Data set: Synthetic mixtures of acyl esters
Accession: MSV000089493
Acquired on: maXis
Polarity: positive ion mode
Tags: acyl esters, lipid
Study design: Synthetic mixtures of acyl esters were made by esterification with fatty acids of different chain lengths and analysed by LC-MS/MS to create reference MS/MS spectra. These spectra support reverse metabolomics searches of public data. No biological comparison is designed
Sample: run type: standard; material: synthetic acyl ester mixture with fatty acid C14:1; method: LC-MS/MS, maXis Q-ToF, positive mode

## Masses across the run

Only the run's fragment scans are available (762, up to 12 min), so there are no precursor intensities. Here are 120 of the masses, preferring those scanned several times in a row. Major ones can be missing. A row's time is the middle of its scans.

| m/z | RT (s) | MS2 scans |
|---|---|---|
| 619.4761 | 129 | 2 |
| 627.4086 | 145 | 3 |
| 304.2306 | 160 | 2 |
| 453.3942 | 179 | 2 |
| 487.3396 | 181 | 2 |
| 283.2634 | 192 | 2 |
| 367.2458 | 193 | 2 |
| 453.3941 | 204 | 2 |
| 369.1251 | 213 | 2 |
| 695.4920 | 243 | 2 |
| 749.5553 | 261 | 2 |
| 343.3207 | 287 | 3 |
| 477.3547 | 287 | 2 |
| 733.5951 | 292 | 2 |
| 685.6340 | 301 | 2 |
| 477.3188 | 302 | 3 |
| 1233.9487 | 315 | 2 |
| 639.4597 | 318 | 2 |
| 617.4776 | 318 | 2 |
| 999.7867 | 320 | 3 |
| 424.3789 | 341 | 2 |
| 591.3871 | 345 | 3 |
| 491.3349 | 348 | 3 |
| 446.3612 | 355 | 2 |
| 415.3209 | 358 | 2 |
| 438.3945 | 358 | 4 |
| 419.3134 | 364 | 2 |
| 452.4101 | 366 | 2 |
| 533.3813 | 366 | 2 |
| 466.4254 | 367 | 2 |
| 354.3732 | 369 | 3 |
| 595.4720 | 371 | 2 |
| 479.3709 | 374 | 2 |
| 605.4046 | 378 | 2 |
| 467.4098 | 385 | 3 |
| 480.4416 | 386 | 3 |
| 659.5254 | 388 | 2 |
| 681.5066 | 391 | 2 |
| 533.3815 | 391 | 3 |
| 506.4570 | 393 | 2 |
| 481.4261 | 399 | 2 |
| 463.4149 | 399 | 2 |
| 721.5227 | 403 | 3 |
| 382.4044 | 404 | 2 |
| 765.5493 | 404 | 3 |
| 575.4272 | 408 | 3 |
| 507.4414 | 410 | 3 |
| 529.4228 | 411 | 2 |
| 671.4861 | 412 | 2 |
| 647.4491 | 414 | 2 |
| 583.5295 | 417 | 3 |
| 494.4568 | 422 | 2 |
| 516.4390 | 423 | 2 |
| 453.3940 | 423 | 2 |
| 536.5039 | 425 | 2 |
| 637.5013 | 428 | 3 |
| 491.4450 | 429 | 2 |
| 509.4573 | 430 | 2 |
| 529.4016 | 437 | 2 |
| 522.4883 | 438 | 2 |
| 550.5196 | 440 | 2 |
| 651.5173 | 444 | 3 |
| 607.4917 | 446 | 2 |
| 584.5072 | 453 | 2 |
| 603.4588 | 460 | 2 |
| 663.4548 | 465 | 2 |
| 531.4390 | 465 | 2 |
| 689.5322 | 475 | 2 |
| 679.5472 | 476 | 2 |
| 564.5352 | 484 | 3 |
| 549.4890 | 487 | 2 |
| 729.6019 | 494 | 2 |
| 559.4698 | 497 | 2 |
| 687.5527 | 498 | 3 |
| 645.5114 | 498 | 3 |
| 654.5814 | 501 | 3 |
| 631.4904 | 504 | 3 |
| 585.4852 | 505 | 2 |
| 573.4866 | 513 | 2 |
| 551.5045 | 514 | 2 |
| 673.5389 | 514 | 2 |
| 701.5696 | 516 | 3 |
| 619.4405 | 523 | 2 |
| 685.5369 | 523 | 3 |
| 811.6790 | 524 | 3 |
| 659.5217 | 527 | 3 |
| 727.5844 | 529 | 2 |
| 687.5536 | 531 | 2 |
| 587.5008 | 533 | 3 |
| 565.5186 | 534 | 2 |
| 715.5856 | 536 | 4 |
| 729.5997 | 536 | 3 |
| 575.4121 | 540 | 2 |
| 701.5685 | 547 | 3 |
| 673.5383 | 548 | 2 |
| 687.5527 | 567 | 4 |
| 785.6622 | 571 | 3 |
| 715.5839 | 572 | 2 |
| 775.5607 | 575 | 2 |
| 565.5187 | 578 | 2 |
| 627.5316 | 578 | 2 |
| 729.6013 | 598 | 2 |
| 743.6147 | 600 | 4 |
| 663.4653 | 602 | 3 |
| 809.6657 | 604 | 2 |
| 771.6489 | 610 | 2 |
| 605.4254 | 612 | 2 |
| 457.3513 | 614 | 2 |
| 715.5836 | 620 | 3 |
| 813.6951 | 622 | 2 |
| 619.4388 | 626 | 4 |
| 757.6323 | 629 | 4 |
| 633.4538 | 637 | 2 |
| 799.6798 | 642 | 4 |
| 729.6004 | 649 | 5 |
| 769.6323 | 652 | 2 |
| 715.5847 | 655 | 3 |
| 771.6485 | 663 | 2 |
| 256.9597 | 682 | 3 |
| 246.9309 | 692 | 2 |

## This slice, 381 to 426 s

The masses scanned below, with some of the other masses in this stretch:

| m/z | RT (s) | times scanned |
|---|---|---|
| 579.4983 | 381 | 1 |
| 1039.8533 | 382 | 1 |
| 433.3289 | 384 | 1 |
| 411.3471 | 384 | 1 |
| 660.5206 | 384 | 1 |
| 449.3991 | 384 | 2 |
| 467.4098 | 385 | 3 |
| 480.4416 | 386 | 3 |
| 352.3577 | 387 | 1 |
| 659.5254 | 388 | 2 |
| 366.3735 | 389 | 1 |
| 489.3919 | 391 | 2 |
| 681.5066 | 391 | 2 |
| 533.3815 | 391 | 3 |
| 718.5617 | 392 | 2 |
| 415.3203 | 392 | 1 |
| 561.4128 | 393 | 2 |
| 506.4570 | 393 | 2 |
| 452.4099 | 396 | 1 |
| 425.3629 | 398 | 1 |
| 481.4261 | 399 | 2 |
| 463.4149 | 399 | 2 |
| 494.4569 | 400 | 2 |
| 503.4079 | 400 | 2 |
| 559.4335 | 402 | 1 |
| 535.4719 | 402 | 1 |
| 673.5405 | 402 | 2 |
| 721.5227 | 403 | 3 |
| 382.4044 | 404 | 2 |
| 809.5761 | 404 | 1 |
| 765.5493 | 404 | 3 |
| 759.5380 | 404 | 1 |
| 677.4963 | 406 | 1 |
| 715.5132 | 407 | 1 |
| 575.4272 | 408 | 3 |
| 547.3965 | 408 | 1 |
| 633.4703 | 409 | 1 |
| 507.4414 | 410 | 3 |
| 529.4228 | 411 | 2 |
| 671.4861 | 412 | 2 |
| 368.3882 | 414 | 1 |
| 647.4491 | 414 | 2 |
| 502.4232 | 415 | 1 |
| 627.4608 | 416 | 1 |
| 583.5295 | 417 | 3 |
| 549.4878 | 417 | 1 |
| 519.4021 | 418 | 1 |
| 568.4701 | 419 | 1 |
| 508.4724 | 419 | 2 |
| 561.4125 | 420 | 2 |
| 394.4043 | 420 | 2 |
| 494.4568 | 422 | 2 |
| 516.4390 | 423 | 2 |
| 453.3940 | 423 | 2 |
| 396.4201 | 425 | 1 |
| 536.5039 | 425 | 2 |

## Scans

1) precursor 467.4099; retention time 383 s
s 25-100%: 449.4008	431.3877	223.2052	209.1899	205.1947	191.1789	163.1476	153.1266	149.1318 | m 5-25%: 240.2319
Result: C29H55O4+; most likely C29H54O4 as [M+H]+. No structure assigned. Estimated probability 0.99. Class: Fatty Acyls.
Candidates for C29H54O4 [M+H]+, with the chance of each:
- 15-hydroxy pentadecanoic acid-C14:1, CCCCC=CCCCCCCCC(=O)OCCCCCCCCCCCCCCC(=O)O, p=21%
- CCCCC=CCCCCCCCCC(=O)OCCCCCCCCCCCCCC(=O)O (in silico), p=4%
- none of these, p=75%
Peak assignments:
- 149.1318 C11H17+
- 153.1266 C10H17O+
- 163.1476 C12H19+
- 191.1789 C14H23+
- 205.1947 C15H25+
- 209.1899 C14H25O+
- 223.2052 C15H27O+
- 431.3877 C29H51O2+ loss of 2 H2O

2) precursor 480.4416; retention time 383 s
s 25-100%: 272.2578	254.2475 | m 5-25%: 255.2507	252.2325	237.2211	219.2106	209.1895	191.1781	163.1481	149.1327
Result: C30H58NO3+; most likely C30H57NO3 as [M+H]+. No structure assigned. Estimated probability 0.73.
Peak assignments:
- 149.1327 C11H17+
- 163.1481 C12H19+
- 191.1781 C14H23+
- 209.1895 C14H25O+
- 219.2106 C16H27+
- 237.2211 C16H29O+
- 252.2325 C16H30NO+
- 254.2475 C16H32NO+
- 272.2578 C16H34NO2+

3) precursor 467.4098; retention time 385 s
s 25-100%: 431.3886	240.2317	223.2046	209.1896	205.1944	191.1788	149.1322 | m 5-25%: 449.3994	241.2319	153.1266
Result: C29H55O4+; most likely C29H54O4 as [M+H]+. No structure assigned. Estimated probability 1.00.
Candidates for C29H54O4 [M+H]+, with the chance of each:
- 15-hydroxy pentadecanoic acid-C14:1, CCCCC=CCCCCCCCC(=O)OCCCCCCCCCCCCCCC(=O)O, p=21%
- CCCCC=CCCCCCCCCC(=O)OCCCCCCCCCCCCCC(=O)O (in silico), p=4%
- none of these, p=75%
Peak assignments:
- 149.1322 C11H17+
- 153.1266 C10H17O+
- 191.1788 C14H23+
- 205.1944 C15H25+
- 209.1896 C14H25O+
- 223.2046 C15H27O+
- 431.3886 C29H51O2+ loss of 2 H2O
- 449.3994 C29H53O3+ loss of H2O

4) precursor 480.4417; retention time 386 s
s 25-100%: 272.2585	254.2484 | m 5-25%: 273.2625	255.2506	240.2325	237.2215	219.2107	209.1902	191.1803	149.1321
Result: C30H58NO3+; most likely C30H57NO3 as [M+H]+. No structure assigned.

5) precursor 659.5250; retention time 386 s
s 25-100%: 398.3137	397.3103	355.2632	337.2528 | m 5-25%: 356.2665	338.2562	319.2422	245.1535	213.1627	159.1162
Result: C41H71O6+; most likely C41H70O6 as [M+H]+. No structure assigned. Estimated probability 0.89.
Candidates for C41H70O6 [M+H]+, with the chance of each:
- CCCCC=CCCCCCCCC(=O)OC1CCC2(C)C(C1)CC(O)C1C2CC(O)C2(C)C(C(C)CCC(=O)OC(C)C)CCC12 (in silico), p=13%
- CCCCCCC=CCCCCCCCCC(=O)OC1CCC2(C)C(C1)CC(O)C1C2CC(O)C2(C)C(C(C)CCC(=O)O)CCC12, p=9%
- none of these, p=78%
Peak assignments:
- 159.1162 C12H15+
- 213.1627 C16H21+
- 245.1535 C16H21O2+
- 319.2422 C24H31+
- 337.2528 C24H33O+
- 355.2632 C24H35O2+
- 397.3103 C27H41O2+

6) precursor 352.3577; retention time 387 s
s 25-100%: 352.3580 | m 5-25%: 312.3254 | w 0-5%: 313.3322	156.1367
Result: The ion is C23H46NO+. Estimated probability 0.92.
Peak assignments:
- 312.3254 C20H42NO+ loss of C3H4
- 352.3580 precursor

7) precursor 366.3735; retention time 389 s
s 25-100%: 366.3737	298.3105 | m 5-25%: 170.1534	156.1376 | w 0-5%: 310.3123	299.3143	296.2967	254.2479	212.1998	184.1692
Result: C24H48NO+; most likely C24H47NO as [M+H]+. No structure assigned. Estimated probability 0.85.
Candidates for C24H47NO [M+H]+, with the chance of each:
- CCCCCCCCCCCCCCCCCCC(=O)NC1CCCC1 (in silico), p=15%
- amylamine-C19:1, CCCCCCCCC=CCCCCCCCCC(=O)NCCCCC, p=9%
- none of these, p=76%
Peak assignments:
- 156.1376 C9H18NO+
- 170.1534 C10H20NO+
- 184.1692 C11H22NO+
- 212.1998 C13H26NO+
- 254.2479 C16H32NO+
- 298.3105 C19H40NO+ loss of C5H8
- 366.3737 precursor

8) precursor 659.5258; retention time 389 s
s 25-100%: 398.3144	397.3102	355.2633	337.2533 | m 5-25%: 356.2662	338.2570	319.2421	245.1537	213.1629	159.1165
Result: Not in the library, but it fragments like *OC1CCC2(C)C(C1)CC(O)C1C2CC(O)C2(C)C(C(C)CCC(=O)O)CCC12 with * = one 14:1 acyl chain offset by +42.0470 = +C3H6. 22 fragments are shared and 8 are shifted. So [M+H]+ of C41H70O6. Suggests C3H6 more (longer chain). The link is tentative.
Peak assignments:
- 159.1165 C12H15+
- 213.1629 C16H21+
- 245.1537 C16H21O2+
- 319.2421 C24H31+
- 355.2633 C24H35O2+
- 397.3102 C27H41O2+

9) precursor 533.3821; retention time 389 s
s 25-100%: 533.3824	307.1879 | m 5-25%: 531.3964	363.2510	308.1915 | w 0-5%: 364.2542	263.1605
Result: C30H54NaO6+; most likely C30H54O6 as [M+Na]+. No structure assigned. Estimated probability 0.81.
Peak assignments:
- 263.1605 C14H24NaO3+
- 307.1879 C16H28NaO4+
- 363.2510 C22H35O4+
- 533.3824 precursor

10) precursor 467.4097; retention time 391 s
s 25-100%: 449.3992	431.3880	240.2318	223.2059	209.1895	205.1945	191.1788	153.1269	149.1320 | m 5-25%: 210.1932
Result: C29H55O4+; most likely C29H54O4 as [M+H]+. No structure assigned. Estimated probability 1.00.
Candidates for C29H54O4 [M+H]+, with the chance of each:
- 15-hydroxy pentadecanoic acid-C14:1, CCCCC=CCCCCCCCC(=O)OCCCCCCCCCCCCCCC(=O)O, p=21%
- CCCCC=CCCCCCCCCC(=O)OCCCCCCCCCCCCCC(=O)O (in silico), p=4%
- none of these, p=75%
Peak assignments:
- 149.1320 C11H17+
- 153.1269 C10H17O+
- 191.1788 C14H23+
- 205.1945 C15H25+
- 209.1895 C14H25O+
- 223.2059 C15H27O+
- 431.3880 C29H51O2+ loss of 2 H2O
- 449.3992 C29H53O3+ loss of H2O

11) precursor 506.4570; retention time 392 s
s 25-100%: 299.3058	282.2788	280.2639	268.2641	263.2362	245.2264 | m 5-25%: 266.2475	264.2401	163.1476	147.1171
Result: Ion formula probably C32H60NO3+.

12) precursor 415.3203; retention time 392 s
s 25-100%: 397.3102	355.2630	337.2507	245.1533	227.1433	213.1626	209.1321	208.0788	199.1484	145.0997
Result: [M+H-2H2O]+ of C27H46O5; a weak lead is CC(C)OC(=O)CCC(C)C1CCC2C3C(O)CC4CC(O)CCC4(C)C3CC(O)C12C or something close to it. Estimated probability 0.51.
Candidates for C27H46O5 [M+H-2H2O]+, with the chance of each:
- CC(C)OC(=O)CCC(C)C1CCC2C3C(O)CC4CC(O)CCC4(C)C3CC(O)C12C, p=39%
- CCCOC(=O)CCC(C)C1CCC2C3C(O)CC4CC(O)CCC4(C)C3CC(O)C12C, p=12%
- CC(C)OC1CCC2(C)C(C1)CC(O)C1C2CC(O)C2(C)C(C(C)CCC(=O)O)CCC12, p=6%
- none of these, p=43%
Peak assignments:
- 199.1484 C15H19+
- 209.1321 C16H17+
- 213.1626 C16H21+
- 227.1433 C16H19O+
- 245.1533 C16H21O2+
- 337.2507 C24H33O+
- 355.2630 C24H35O2+ loss of C3H8O
- 397.3102 C27H41O2+ loss of H2O

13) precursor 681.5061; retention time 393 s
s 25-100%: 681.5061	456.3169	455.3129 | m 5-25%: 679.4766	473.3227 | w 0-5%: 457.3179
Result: Comes out with scan 5, and together they fit one molecule, C41H70O6, as [M+H]+ there and [M+Na]+ here. The ion is then C41H70NaO6+.
Peak assignments:
- 473.3227 C27H46NaO5+
- 681.5061 precursor

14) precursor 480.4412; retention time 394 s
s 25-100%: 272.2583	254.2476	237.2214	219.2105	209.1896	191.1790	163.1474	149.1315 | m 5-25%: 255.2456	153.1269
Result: Ion formula probably C30H58NO3+. Estimated probability 0.80.
Peak assignments:
- 149.1315 C11H17+
- 153.1269 C10H17O+
- 163.1474 C12H19+
- 191.1790 C14H23+
- 209.1896 C14H25O+
- 219.2105 C16H27+
- 237.2214 C16H29O+
- 254.2476 C16H32NO+
- 272.2583 C16H34NO2+

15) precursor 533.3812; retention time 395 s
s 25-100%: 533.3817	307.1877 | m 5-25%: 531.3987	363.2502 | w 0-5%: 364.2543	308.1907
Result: C30H54NaO6+; most likely C30H54O6 as [M+Na]+. No structure assigned. Estimated probability 0.80.
Peak assignments:
- 307.1877 C16H28NaO4+
- 363.2502 C20H36NaO4+
- 533.3817 precursor

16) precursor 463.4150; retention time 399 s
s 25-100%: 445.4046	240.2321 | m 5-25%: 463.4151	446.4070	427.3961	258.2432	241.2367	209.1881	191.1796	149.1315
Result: The ion is C30H55O3+. A better scan would help confirm this. Some main peaks are unassigned, so the spectrum may be mixed.

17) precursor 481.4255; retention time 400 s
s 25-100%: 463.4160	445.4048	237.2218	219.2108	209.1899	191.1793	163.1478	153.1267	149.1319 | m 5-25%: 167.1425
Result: C30H57O4+; most likely C30H56O4 as [M+H]+. No structure assigned. Estimated probability 0.99. Class: Fatty Acyls.
Candidates for C30H56O4 [M+H]+, with the chance of each:
- 16-[(Z)-tetradec-9-enoyl]oxyhexadecanoic acid, CCCCC=CCCCCCCCC(=O)OCCCCCCCCCCCCCCCC(=O)O, p=24%
- 2-[(Z)-tetradec-9-enoyl]oxyhexadecanoic acid, CCCCC=CCCCCCCCC(=O)OC(CCCCCCCCCCCCCC)C(=O)O, p=12%
- 3-[(Z)-tetradec-9-enoyl]oxyhexadecanoic acid, CCCCC=CCCCCCCCC(=O)OC(CCCCCCCCCCCCC)CC(=O)O, p=4%
- none of these, p=60%
Peak assignments:
- 149.1319 C11H17+
- 153.1267 C10H17O+
- 163.1478 C12H19+
- 167.1425 C11H19O+
- 191.1793 C14H23+
- 209.1899 C14H25O+
- 219.2108 C16H27+

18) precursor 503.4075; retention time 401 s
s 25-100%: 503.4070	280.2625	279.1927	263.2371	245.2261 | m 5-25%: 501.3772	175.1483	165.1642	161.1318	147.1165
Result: Comes out with scan 17, and together they fit one molecule, C30H56O4, as [M+H]+ there and [M+Na]+ here. [M+Na]+ of C30H56O4; a weak lead is 7-[(Z)-pentadec-10-enoyl]oxypentadecanoic acid, CCCCC=CCCCCCCCCC(=O)OC(CCCCCCCC)CCCCCC(=O)O or something close to it. Another ion of the same compound would help confirm this. Estimated probability 0.51.
Peak assignments:
- 147.1165 C11H15+
- 161.1318 C12H17+
- 165.1642 C12H21+
- 175.1483 C13H19+
- 245.2261 C18H29+
- 263.2371 C18H31O+
- 279.1927 C15H28NaO3+
- 503.4070 precursor

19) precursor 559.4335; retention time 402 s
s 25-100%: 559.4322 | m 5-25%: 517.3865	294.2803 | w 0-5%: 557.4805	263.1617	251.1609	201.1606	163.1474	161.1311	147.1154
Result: Ion formula probably C33H60NaO5+. Estimated probability 0.55.
Peak assignments:
- 161.1311 C12H17+
- 163.1474 C12H19+
- 251.1609 C13H24NaO3+
- 263.1617 C14H24NaO3+
- 517.3865 C30H54NaO5+ loss of C3H6
- 559.4322 precursor

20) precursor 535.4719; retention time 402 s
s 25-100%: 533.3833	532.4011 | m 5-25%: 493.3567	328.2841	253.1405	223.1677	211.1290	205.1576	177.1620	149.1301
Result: Ion formula probably C34H63O4+. A better scan would help confirm this.

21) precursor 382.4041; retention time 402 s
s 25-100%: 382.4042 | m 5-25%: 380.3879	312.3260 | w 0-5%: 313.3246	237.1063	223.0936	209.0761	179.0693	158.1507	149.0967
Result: Ion formula probably C25H52NO+. A better scan would help confirm this. Estimated probability 0.78.
Peak assignments:
- 312.3260 C20H42NO+ loss of C5H10
- 382.4042 precursor

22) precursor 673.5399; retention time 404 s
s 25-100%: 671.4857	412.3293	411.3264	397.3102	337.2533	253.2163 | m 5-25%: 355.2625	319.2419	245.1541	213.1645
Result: The ion is C42H73O6+.

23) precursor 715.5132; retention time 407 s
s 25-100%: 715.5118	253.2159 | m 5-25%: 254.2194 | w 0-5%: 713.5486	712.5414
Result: Ion formula probably C41H72NaO8+. Another ion of the same compound would help confirm this. Estimated probability 0.57.
Peak assignments:
- 253.2159 C16H29O2+
- 715.5118 precursor

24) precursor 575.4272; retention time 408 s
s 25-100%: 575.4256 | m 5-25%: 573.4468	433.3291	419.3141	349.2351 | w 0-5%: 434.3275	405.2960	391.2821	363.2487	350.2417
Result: Ion formula probably C33H60NaO6+. Another ion of the same compound would help confirm this. Estimated probability 0.64.
Peak assignments:
- 349.2351 C19H34NaO4+
- 363.2487 C20H36NaO4+
- 405.2960 C23H42NaO4+
- 419.3141 C26H43O4+
- 575.4256 precursor

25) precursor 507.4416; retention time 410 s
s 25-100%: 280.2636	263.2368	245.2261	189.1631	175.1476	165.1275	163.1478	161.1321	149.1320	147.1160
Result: The ion is C32H59O4+. Estimated probability 1.00.
Peak assignments:
- 147.1160 C11H15+
- 149.1320 C11H17+
- 161.1321 C12H17+
- 163.1478 C12H19+
- 165.1275 C11H17O+
- 175.1476 C13H19+
- 189.1631 C14H21+
- 245.2261 C18H29+
- 263.2368 C18H31O+

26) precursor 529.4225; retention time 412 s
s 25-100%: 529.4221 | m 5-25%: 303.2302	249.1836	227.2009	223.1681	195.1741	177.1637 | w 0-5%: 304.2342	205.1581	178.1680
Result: [M+Na]+ of C32H58O4; a weak lead is 7-[(9Z,12Z)-octadeca-9,12-dienoyl]oxytetradecanoic acid, CCCCCC=CCC=CCCCCCCCC(=O)OC(CCCCCCC)CCCCCC(=O)O or something close to it. Another ion of the same compound would help confirm this. Estimated probability 0.52.
Peak assignments:
- 177.1637 C13H21+
- 195.1741 C13H23O+
- 205.1581 C14H21O+
- 223.1681 C14H23O2+
- 227.2009 C14H27O2+
- 249.1836 C16H25O2+
- 303.2302 C20H31O2+
- 529.4221 precursor

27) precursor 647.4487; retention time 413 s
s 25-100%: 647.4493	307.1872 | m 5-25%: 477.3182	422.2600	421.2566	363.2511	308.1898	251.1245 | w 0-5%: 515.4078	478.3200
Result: C36H64NaO8+; most likely C36H64O8 as [M+Na]+. No structure assigned. Estimated probability 0.92.
Peak assignments:
- 251.1245 C12H20NaO4+
- 307.1872 C16H28NaO4+
- 363.2511 C22H35O4+
- 421.2566 C24H37O6+
- 477.3182 C26H46NaO6+
- 515.4078 C33H55O4+
- 647.4493 precursor

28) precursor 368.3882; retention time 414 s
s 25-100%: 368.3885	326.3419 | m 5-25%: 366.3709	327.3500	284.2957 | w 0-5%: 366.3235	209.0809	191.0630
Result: C24H50NO+; most likely C24H49NO as [M+H]+. No structure assigned.

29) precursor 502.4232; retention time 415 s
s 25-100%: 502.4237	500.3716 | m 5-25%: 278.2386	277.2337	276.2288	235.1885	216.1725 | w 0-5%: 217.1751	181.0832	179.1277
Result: Ion formula probably C30H57NNaO3+. Another ion of the same compound would help confirm this.

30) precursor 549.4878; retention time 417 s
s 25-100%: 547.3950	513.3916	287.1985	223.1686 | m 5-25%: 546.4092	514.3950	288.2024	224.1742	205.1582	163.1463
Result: Ion formula probably C35H65O4+.

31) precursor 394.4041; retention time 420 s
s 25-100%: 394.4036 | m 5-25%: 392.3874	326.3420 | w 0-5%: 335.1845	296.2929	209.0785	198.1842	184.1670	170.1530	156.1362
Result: C26H52NO+; most likely C26H51NO as [M+H]+. No structure assigned.

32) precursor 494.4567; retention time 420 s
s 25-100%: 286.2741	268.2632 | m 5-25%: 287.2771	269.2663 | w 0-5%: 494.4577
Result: Ion formula probably C31H60NO3+. Estimated probability 0.75.
Peak assignments:
- 268.2632 C17H34NO+
- 286.2741 C17H36NO2+
- 494.4577 precursor

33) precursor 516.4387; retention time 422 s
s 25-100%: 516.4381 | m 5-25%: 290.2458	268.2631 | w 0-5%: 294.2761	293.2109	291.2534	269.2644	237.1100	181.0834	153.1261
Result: Ion formula probably C31H59NNaO3+. Another ion of the same compound would help confirm this. Estimated probability 0.64.
Peak assignments:
- 153.1261 C10H17O+
- 181.0834 C8H14NaO3+
- 268.2631 C17H34NO+
- 293.2109 C18H29O3+
- 294.2761 C17H37NNaO+
- 516.4381 precursor

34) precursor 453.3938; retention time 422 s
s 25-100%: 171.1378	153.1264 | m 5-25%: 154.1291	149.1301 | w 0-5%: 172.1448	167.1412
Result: C28H53O4+; most likely C28H52O4 as [M+H]+. No structure assigned. Estimated probability 0.97.
Peak assignments:
- 153.1264 C10H17O+
- 171.1378 C10H19O2+

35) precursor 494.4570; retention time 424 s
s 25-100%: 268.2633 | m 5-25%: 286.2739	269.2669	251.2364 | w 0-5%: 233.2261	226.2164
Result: Ion formula probably C31H60NO3+. Estimated probability 0.75.
Peak assignments:
- 226.2164 C14H28NO+
- 233.2261 C17H29+
- 251.2364 C17H31O+
- 268.2633 C17H34NO+
- 286.2739 C17H36NO2+

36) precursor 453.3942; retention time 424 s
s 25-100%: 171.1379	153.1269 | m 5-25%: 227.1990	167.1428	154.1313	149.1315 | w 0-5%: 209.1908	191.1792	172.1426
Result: The ion is C28H53O4+. Estimated probability 1.00. Class: Fatty Acyls.
Peak assignments:
- 149.1315 C11H17+
- 153.1269 C10H17O+
- 167.1428 C11H19O+
- 171.1379 C10H19O2+
- 191.1792 C14H23+

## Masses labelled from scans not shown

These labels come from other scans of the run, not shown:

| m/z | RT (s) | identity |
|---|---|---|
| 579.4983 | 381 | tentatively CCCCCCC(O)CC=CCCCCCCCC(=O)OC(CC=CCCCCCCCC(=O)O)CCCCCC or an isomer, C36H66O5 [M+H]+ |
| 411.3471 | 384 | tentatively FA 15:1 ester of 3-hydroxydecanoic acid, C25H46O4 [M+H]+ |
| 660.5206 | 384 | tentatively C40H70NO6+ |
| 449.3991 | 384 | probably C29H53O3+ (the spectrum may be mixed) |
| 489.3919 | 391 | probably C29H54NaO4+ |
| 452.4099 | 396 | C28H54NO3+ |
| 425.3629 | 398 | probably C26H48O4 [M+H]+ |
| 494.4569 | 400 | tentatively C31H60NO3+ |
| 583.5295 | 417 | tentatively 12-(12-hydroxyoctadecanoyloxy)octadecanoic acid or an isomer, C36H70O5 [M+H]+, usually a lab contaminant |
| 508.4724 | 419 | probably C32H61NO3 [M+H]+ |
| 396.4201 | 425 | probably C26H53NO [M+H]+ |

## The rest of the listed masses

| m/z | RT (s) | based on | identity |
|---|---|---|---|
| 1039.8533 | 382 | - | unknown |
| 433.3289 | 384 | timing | probably [M+Na]+ of the molecule that gives 411.3471 (tentatively FA 15:1 ester of 3-hydroxydecanoic acid) |
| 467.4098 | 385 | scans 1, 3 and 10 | probably C29H54O4 [M+H]+ |
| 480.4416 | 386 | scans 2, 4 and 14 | probably C30H57NO3 [M+H]+ |
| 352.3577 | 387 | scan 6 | C23H46NO+ |
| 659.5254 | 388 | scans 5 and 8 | probably C41H70O6 [M+H]+ |
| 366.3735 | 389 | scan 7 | probably C24H47NO [M+H]+ |
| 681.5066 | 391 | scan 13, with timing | probably [M+Na]+ of the molecule that gives 659.5254 (C41H70O6) |
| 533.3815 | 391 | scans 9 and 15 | probably C30H54O6 [M+Na]+ |
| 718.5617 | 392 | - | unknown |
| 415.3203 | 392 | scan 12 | tentatively CC(C)OC(=O)CCC(C)C1CCC2C3C(O)CC4CC(O)CCC4(C)C3CC(O)C12C or an isomer, C27H46O5 [M+H-2H2O]+ |
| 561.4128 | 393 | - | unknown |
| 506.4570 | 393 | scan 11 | tentatively C32H60NO3+ |
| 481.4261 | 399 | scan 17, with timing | probably [M+H]+ of the molecule that gives 503.4079 (C30H56O4) |
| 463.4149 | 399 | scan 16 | probably C30H55O3+ (the spectrum may be mixed) |
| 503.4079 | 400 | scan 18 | tentatively 7-[(Z)-pentadec-10-enoyl]oxypentadecanoic acid or an isomer, C30H56O4 [M+Na]+ |
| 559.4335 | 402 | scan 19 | tentatively C33H60NaO5+ |
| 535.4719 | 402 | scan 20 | tentatively C34H63O4+ |
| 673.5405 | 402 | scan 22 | probably C42H73O6+ |
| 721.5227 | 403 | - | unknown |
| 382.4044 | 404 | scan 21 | tentatively C25H52NO+ |
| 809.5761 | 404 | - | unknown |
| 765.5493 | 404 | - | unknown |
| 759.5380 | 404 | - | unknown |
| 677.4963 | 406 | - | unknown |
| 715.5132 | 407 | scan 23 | tentatively C41H72NaO8+ |
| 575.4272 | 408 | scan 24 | tentatively C33H60NaO6+ |
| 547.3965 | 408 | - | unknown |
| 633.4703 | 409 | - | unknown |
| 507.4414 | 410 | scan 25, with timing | probably [M+H]+ of the molecule that gives 529.4228 (C32H58O4) |
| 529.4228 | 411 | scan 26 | tentatively 7-[(9Z,12Z)-octadeca-9,12-dienoyl]oxytetradecanoic acid or an isomer, C32H58O4 [M+Na]+ |
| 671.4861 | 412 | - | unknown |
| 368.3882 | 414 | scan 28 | probably C24H49NO [M+H]+ |
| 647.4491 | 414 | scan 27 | probably C36H64O8 [M+Na]+ |
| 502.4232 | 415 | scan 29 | tentatively C30H57NNaO3+ |
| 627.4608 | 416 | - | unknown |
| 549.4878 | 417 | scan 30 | tentatively C35H65O4+ |
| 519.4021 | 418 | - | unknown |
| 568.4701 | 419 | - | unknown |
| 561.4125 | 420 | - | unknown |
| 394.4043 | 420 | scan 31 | probably C26H51NO [M+H]+ |
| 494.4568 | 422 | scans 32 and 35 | tentatively C31H60NO3+ |
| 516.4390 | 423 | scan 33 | tentatively C31H59NNaO3+ |
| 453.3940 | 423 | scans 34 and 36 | probably C28H52O4 [M+H]+ |
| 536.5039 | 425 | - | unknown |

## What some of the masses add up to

- At 384 s, 2 masses probably come from one molecule, tentatively FA 15:1 ester of 3-hydroxydecanoic acid (C25H46O4): 411.3471 [M+H]+ and 433.3289 [M+Na]+.
- At 388 s, 2 masses probably come from one molecule, C41H70O6: 659.5254 [M+H]+ and 681.5066 [M+Na]+.
- At 400 s, 2 masses probably come from one molecule, tentatively 7-[(Z)-pentadec-10-enoyl]oxypentadecanoic acid or an isomer (C30H56O4): 503.4079 [M+Na]+ and 481.4261 [M+H]+.
- At 411 s, 2 masses probably come from one molecule, tentatively 7-[(9Z,12Z)-octadeca-9,12-dienoyl]oxytetradecanoic acid or an isomer (C32H58O4): 529.4228 [M+Na]+ and 507.4414 [M+H]+.